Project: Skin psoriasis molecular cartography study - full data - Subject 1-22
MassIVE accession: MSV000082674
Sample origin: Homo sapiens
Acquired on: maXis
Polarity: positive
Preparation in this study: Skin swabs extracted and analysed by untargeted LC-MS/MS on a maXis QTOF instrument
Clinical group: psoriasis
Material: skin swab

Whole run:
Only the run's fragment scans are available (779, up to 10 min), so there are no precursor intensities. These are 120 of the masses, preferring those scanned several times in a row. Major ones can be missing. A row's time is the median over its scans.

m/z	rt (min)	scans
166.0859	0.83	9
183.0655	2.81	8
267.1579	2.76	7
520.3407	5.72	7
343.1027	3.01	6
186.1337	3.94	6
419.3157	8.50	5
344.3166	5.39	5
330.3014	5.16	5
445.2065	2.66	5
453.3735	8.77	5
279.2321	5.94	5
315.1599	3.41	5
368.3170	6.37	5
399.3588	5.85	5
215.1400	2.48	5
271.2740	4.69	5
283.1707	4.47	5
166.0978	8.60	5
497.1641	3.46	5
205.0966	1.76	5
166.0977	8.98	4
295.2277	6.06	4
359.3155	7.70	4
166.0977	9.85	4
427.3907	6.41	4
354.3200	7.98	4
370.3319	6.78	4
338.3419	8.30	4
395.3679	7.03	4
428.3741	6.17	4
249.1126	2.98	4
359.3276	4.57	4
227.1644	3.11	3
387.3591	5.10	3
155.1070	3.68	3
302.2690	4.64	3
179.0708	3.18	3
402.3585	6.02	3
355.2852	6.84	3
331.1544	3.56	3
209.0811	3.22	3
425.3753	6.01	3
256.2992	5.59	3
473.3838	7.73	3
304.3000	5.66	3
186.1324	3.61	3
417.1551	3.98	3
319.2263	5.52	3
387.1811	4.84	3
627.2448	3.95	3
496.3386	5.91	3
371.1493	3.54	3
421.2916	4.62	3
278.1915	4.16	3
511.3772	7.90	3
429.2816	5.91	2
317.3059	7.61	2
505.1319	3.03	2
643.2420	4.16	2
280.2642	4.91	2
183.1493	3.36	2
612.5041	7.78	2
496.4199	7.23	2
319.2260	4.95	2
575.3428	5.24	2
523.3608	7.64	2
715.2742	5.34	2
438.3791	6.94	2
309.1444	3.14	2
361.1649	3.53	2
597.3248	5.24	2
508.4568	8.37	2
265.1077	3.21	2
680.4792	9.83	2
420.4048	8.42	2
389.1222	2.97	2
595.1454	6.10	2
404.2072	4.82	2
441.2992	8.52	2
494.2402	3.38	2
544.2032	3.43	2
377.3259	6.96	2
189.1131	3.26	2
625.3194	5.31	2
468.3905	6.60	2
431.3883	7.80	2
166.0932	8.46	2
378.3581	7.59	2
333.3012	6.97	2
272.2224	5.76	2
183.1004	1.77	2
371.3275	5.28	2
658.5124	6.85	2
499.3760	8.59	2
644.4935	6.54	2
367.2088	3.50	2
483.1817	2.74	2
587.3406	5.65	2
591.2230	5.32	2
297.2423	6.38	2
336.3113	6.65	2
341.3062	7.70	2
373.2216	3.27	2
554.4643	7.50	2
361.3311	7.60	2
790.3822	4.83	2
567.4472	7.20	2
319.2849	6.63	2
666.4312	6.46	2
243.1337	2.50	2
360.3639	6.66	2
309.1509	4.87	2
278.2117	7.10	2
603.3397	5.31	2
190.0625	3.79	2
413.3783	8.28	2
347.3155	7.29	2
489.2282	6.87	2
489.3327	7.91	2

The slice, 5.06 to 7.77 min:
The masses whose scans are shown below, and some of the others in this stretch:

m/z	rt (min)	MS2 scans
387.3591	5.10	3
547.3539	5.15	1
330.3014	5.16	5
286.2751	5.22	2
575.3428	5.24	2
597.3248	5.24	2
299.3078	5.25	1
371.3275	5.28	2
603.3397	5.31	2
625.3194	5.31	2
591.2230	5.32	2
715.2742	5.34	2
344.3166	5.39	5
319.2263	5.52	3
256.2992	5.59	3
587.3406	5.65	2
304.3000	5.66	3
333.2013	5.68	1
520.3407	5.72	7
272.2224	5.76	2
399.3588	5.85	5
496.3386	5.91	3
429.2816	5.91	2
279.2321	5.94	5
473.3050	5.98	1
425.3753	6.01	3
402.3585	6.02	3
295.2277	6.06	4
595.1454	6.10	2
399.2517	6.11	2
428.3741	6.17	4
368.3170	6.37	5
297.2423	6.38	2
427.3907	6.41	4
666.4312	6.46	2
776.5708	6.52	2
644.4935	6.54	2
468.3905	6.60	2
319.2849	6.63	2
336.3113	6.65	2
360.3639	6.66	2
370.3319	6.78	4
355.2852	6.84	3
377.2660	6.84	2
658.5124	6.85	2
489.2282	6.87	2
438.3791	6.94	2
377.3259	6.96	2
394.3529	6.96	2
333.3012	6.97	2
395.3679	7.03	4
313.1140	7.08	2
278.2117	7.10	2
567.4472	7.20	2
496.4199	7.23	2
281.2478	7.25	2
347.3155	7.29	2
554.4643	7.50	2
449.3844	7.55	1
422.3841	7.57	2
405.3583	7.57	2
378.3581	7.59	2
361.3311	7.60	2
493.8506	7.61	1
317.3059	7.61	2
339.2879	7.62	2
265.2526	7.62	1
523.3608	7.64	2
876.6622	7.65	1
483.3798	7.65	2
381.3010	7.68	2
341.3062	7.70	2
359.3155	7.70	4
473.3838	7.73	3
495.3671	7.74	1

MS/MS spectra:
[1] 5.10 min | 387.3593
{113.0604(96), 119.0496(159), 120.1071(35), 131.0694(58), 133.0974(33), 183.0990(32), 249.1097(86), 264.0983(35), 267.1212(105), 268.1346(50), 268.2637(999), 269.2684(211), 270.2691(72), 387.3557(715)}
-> [M]+ of C22H47N2O3; a weak lead is CCCCCCCCCCCCCC(=O)NCCC[N+](C)(C)CC(O)CO or something close to it. A better scan would help confirm this.
Fragment ions:
  113.0604 C6H9O2+
  119.0496 C8H7O+
  131.0694 C6H11O3+
  268.2637 C17H34NO+
  387.3557 C22H47N2O3+ (precursor)

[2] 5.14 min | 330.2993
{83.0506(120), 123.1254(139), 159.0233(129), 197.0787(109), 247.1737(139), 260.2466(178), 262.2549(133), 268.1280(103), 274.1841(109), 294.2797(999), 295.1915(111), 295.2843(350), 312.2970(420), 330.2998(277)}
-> Best ion formula, uncertain: C19H40NO3+.

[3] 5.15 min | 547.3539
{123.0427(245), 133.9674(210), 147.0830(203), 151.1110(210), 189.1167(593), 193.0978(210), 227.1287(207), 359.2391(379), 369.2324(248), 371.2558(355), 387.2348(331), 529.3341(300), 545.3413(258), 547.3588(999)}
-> Ranked ion formulas (unconfirmed): C31H51N2O4S+ 0.32.

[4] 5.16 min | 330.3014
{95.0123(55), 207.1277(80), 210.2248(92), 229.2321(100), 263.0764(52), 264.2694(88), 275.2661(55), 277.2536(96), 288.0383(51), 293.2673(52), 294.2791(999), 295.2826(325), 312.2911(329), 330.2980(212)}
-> The ion is C19H40NO3+. A better scan would help confirm this.
Fragment ions:
  264.2694 C18H34N+
  277.2536 C19H33O+ (2 H2O + NH3 lost)
  294.2791 C19H36NO+ (2 H2O lost)
  312.2911 C19H38NO2+ (H2O lost)
  330.2980 C19H40NO3+ (precursor)

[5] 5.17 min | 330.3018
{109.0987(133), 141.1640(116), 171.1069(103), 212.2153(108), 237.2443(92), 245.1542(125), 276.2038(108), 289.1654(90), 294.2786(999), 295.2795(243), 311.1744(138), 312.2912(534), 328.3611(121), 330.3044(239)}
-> Best ion formula, uncertain: C19H40NO3+.
Fragment ions:
  141.1640 C10H21+
  294.2786 C19H36NO+ (2 H2O lost)
  312.2912 C19H38NO2+ (H2O lost)

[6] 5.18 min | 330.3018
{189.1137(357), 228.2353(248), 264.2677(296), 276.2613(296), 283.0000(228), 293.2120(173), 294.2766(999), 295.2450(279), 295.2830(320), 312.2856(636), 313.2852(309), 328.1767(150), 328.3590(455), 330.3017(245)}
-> The ion is C19H40NO3+. A better scan would help confirm this. Some main peaks are unassigned, so the spectrum may be mixed.

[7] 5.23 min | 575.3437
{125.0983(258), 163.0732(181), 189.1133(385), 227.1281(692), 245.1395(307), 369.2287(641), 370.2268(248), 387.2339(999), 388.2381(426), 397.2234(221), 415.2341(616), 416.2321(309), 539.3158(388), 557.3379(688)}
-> The ion is C29H51O11+. A better scan would help confirm this.

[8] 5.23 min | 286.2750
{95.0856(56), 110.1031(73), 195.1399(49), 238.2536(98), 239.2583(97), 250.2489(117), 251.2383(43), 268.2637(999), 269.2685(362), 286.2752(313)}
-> The ion is C17H36NO2+. A better scan would help confirm this.
Fragment ions:
  95.0856 C7H11+
  238.2536 C16H32N+ (CH4O2 lost)
  251.2383 C17H31O+ (H2O + NH3 lost)
  268.2637 C17H34NO+ (H2O lost)
  286.2752 C17H36NO2+ (precursor)

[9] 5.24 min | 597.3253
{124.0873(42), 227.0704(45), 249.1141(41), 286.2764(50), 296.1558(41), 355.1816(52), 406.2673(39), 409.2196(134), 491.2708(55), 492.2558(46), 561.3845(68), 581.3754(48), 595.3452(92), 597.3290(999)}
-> Best ion formula, uncertain: C29H50NaO11+. A better scan would help confirm this.

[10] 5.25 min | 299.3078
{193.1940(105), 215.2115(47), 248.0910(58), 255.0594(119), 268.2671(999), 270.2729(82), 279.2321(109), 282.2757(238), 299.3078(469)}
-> Best ion formula, uncertain: C18H39N2O+. A better scan would help confirm this. Some main peaks are unassigned, so the spectrum may be mixed.

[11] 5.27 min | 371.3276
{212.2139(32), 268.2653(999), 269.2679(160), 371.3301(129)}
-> Best ion formula, uncertain: C21H43N2O3+.
Fragment ions:
  268.2653 C17H34NO+
  371.3301 C21H43N2O3+ (precursor)

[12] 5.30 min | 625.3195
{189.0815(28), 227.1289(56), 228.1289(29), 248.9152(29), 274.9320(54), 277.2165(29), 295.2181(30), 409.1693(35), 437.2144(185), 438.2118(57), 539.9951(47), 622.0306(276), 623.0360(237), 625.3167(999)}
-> Best ion formula, uncertain: C30H50NaO12+. A better scan would help confirm this.

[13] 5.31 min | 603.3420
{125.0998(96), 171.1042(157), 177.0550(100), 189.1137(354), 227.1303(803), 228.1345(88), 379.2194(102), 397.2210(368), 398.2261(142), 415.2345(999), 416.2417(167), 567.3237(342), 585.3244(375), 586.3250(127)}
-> Best ion formula, uncertain: C30H51O12+. A better scan would help confirm this.

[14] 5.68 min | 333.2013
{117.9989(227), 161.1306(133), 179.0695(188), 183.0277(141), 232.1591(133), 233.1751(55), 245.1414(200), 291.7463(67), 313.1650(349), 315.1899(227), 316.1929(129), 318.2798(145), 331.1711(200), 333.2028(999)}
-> Best ion formula, uncertain: C18H30NaO4+. Another ion of the same compound would help confirm this.

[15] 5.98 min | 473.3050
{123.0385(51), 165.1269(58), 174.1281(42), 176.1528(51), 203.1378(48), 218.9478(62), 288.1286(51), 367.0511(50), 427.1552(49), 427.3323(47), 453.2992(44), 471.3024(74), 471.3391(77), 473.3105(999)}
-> Mass differences fit HF to 453.2992. Small ions: 174.1281 C12H16N+.

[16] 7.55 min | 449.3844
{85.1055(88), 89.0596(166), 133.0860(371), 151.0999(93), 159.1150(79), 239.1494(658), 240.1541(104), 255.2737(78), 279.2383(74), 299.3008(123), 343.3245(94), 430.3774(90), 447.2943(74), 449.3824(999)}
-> C25H53O6+; most likely C25H52O6 as [M+H]+. No structure assigned. A better scan would help confirm this.
Structure candidates for C25H52O6 [M+H]+, most likely first:
  CCCCCCCCCCCCCCCOCCOCCOCCOCCOCCO, p=0.39
  CCCCCCCCCCOCCOCCOCCOCCOCCOCCCCC, p=0.05
  CCCCCCCCOCCOCCOCCOCCOCCOCCCCCCC, p=0.05
  other, p=0.51
Fragment ions:
  239.1494 C10H23O6+
  449.3824 C25H53O6+ (precursor)

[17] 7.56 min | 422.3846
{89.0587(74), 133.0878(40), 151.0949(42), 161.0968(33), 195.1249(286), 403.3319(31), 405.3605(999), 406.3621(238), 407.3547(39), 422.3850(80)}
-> Best ion formula, uncertain: C23H52NO5+. A better scan would help confirm this.

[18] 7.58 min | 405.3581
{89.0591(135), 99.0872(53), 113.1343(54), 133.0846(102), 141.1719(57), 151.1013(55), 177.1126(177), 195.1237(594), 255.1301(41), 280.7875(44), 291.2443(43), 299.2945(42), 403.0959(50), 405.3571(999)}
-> C23H49O5+; most likely C23H48O5 as [M+H]+. No structure assigned. A better scan would help confirm this.
Structure candidates for C23H48O5 [M+H]+, most likely first:
  2-[2-[2-(2-pentadecoxyethoxy)ethoxy]ethoxy]ethanol, CCCCCCCCCCCCCCCOCCOCCOCCOCCO, p=0.25
  2-[2-[2-(4-tridecoxybutoxy)ethoxy]ethoxy]ethanol, CCCCCCCCCCCCCOCCCCOCCOCCOCCO, p=0.04
  1-[2-[2-[2-(2-pentoxyethoxy)ethoxy]ethoxy]ethoxy]decane, CCCCCCCCCCOCCOCCOCCOCCOCCCCC, p=0.04
  1-[2-[2-[2-(2-heptoxyethoxy)ethoxy]ethoxy]ethoxy]octane, CCCCCCCCOCCOCCOCCOCCOCCCCCCC, p=0.03
  2-[2-[2-(2-pentadecan-8-yloxyethoxy)ethoxy]ethoxy]ethanol, CCCCCCCC(CCCCCCC)OCCOCCOCCOCCO, p=0.03
  other, p=0.61
Fragment ions:
  195.1237 C8H19O5+
  299.2945 C19H39O2+
  405.3571 C23H49O5+ (precursor)

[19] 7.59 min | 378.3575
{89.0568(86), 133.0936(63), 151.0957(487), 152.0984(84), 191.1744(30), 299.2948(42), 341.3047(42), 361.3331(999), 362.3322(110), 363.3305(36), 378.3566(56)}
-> C21H48NO4+; most likely C21H44O4 as [M+NH4]+. No structure assigned. A better scan would help confirm this.
Structure candidates for C21H44O4 [M+NH4]+, most likely first:
  2-[2-(2-pentadecoxyethoxy)ethoxy]ethanol, CCCCCCCCCCCCCCCOCCOCCOCCO, p=0.41
  CCC(C)CCCCCCCCCCCOCCOCCOCCO (in silico), p=0.03
  other, p=0.56
Fragment ions:
  151.0957 C6H15O4+
  299.2948 C19H39O2+
  361.3331 C21H45O4+ (NH3 lost)
  378.3566 C21H48NO4+ (precursor)

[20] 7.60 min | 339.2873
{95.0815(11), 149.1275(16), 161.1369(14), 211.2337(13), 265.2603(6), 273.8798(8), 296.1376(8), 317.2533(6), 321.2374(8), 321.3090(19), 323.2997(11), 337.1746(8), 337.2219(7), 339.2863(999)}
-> Best ion formula, uncertain: C21H39O3+. A better scan would help confirm this.

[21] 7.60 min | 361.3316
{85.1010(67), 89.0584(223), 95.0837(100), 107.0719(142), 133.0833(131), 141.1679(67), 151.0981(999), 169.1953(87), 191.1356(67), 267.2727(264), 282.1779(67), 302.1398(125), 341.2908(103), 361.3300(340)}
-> Appears at about the same time as scan 19, and together they fit one molecule, C21H44O4, as [M+NH4]+ there and [M+H]+ here. The ion is then C21H45O4+.

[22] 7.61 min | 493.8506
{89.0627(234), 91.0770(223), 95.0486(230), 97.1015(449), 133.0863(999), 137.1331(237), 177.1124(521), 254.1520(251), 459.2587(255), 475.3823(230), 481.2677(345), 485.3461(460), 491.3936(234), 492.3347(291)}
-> Small ions: 137.1331 C10H17+, 97.1015 C7H13+.

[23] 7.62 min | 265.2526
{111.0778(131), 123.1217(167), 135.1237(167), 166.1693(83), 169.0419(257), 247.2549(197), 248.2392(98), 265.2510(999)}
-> The ion is C18H33O+. A better scan would help confirm this.

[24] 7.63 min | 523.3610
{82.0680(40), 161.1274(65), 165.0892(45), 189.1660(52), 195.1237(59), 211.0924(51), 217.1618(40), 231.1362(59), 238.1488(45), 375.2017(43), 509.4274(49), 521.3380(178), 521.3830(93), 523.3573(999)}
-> Best ion formula, uncertain: C28H52NaO7+. A better scan would help confirm this.

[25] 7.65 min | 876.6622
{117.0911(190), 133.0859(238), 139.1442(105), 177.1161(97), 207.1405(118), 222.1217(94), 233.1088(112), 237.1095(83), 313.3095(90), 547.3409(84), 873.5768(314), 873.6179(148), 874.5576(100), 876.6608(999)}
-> Best ion formula, uncertain: C44H94NO15+. A better scan would help confirm this.

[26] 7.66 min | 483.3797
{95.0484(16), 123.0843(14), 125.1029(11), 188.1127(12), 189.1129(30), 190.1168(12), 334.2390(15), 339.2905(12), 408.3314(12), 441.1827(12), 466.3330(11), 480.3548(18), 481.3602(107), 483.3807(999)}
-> Best ion formula, uncertain: C30H52NaO3+.

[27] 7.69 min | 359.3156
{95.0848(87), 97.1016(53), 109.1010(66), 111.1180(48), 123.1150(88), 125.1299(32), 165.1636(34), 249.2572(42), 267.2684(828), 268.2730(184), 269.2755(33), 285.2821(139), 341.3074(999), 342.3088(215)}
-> Likely the lipid MG 18:0 (C21H42O4, [M+H]+).
Fragment ions:
  95.0848 C7H11+
  97.1016 C7H13+
  109.1010 C8H13+
  249.2572 C18H33+
  267.2684 C18H35O+ (C3H8O3 lost)
  341.3074 C21H41O3+ (H2O lost)

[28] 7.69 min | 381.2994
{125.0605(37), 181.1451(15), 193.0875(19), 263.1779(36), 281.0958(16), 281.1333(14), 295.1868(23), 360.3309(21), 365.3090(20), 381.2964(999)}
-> Best ion formula, uncertain: C21H42NaO4+. Another ion of the same compound would help confirm this.

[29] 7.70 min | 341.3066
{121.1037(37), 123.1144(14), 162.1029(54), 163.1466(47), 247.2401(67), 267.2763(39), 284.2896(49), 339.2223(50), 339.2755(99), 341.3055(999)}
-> Best ion formula, uncertain: C21H41O3+. A better scan would help confirm this.

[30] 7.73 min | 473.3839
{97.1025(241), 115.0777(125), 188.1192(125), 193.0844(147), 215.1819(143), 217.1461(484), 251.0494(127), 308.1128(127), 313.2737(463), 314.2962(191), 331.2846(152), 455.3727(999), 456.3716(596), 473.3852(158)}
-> The ion is C27H53O6+. A better scan would help confirm this.

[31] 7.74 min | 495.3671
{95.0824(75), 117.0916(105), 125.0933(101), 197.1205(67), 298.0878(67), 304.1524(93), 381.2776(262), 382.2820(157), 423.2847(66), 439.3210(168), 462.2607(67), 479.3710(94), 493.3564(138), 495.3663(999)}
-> Best ion formula, uncertain: C27H52NaO6+. Another ion of the same compound would help confirm this.

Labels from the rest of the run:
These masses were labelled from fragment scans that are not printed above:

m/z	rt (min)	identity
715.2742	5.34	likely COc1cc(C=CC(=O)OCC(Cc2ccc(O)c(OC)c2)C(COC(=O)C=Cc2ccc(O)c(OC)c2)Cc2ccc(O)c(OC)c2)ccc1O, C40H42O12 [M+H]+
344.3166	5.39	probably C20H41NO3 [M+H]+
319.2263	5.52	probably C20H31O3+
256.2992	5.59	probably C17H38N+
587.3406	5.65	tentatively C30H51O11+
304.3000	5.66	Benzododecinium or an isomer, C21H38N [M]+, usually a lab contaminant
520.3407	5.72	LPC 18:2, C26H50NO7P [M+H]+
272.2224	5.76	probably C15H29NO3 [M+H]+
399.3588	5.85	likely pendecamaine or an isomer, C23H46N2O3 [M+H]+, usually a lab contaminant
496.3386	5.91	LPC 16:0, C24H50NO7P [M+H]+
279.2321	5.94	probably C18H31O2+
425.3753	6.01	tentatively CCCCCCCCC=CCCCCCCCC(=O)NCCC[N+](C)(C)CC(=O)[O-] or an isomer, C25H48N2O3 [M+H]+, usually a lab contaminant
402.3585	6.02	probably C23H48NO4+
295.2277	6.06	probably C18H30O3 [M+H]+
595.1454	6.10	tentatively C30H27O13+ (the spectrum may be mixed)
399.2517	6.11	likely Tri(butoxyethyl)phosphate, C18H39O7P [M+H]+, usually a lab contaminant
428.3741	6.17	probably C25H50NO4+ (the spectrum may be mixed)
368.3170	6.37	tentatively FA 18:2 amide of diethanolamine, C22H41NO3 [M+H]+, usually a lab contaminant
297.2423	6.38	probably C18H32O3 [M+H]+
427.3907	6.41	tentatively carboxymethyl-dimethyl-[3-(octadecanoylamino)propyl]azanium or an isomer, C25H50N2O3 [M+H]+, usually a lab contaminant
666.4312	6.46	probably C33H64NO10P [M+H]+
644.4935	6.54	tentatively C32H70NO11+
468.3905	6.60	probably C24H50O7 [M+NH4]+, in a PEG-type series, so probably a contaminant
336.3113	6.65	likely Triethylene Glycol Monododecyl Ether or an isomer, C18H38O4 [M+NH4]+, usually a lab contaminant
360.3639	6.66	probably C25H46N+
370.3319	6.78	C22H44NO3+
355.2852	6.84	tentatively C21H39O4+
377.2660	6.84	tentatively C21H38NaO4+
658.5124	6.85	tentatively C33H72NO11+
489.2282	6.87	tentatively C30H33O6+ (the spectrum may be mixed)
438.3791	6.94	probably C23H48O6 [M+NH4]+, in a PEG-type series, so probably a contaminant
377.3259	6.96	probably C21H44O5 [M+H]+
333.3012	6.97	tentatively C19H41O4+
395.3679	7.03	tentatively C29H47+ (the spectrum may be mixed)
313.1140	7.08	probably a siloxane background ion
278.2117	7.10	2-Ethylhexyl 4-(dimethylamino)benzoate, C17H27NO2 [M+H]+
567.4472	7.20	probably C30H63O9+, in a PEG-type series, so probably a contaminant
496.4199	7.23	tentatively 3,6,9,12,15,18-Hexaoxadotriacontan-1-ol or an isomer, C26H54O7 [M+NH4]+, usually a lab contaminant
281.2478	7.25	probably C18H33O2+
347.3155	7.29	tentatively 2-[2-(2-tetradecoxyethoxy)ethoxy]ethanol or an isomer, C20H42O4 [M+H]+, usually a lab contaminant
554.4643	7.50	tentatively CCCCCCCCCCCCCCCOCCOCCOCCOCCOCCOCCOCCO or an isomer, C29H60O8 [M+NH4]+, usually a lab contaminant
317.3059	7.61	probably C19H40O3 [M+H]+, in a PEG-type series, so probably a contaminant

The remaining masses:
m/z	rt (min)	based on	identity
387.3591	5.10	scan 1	tentatively CCCCCCCCCCCCCC(=O)NCCC[N+](C)(C)CC(O)CO or an isomer, C22H47N2O3 [M]+, usually a lab contaminant
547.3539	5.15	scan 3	unassigned
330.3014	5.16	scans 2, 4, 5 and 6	tentatively C19H40NO3+
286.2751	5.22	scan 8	probably C17H36NO2+
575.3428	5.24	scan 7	probably C29H51O11+
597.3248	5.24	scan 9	tentatively C29H50NaO11+
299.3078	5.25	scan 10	tentatively C18H39N2O+ (the spectrum may be mixed)
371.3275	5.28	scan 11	tentatively C21H43N2O3+
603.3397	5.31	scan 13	tentatively C30H51O12+
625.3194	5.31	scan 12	tentatively C30H50NaO12+
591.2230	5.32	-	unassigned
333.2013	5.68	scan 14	tentatively C18H30NaO4+
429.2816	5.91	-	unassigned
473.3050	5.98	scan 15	unassigned
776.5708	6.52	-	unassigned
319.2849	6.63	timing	probably [M+H]+ of the molecule that gives 336.3113 (likely Triethylene Glycol Monododecyl Ether or an isomer), usually a lab contaminant
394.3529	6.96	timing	probably [M+NH4]+ of the molecule that gives 377.3259 (C21H44O5)
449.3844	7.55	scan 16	probably C25H52O6 [M+H]+, in a PEG-type series, so probably a contaminant
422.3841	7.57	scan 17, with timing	probably [M+NH4]+ of the molecule that gives 405.3583 (C23H48O5), in a PEG-type series, so probably a contaminant
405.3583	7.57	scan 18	probably C23H48O5 [M+H]+, in a PEG-type series, so probably a contaminant
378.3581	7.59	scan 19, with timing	probably [M+NH4]+ of the molecule that gives 361.3311 (C21H44O4), in a PEG-type series, so probably a contaminant
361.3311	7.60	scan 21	probably C21H44O4 [M+H]+ (the spectrum may be mixed), in a PEG-type series, so probably a contaminant
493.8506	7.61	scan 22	unassigned
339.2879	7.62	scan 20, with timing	tentatively C21H39O3+, though it may just be [M+Na]+ of the molecule that gives 317.3059 (C19H40O3)
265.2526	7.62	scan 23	probably C18H33O+
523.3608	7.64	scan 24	tentatively C28H52NaO7+
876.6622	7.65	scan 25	tentatively C44H94NO15+
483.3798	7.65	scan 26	tentatively C30H52NaO3+
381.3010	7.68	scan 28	tentatively C21H42NaO4+
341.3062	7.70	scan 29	tentatively C21H41O3+
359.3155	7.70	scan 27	likely MG 18:0, C21H42O4 [M+H]+
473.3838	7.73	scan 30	probably C27H53O6+
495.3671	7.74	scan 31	tentatively C27H52NaO6+

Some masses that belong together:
- At 6.65 min, 2 masses probably come from one molecule, likely Triethylene Glycol Monododecyl Ether or an isomer (C18H38O4), usually a lab contaminant: 336.3113 [M+NH4]+ and 319.2849 [M+H]+.
- At 6.96 min, 2 masses probably come from one molecule, C21H44O5: 377.3259 [M+H]+ and 394.3529 [M+NH4]+.
- At 7.57 min, 2 masses probably come from one molecule, C23H48O5, in a PEG-type series, so probably a contaminant: 405.3583 [M+H]+ and 422.3841 [M+NH4]+.
- At 7.60 min, 2 masses probably come from one molecule, C21H44O4, in a PEG-type series, so probably a contaminant: 361.3311 [M+H]+ and 378.3581 [M+NH4]+.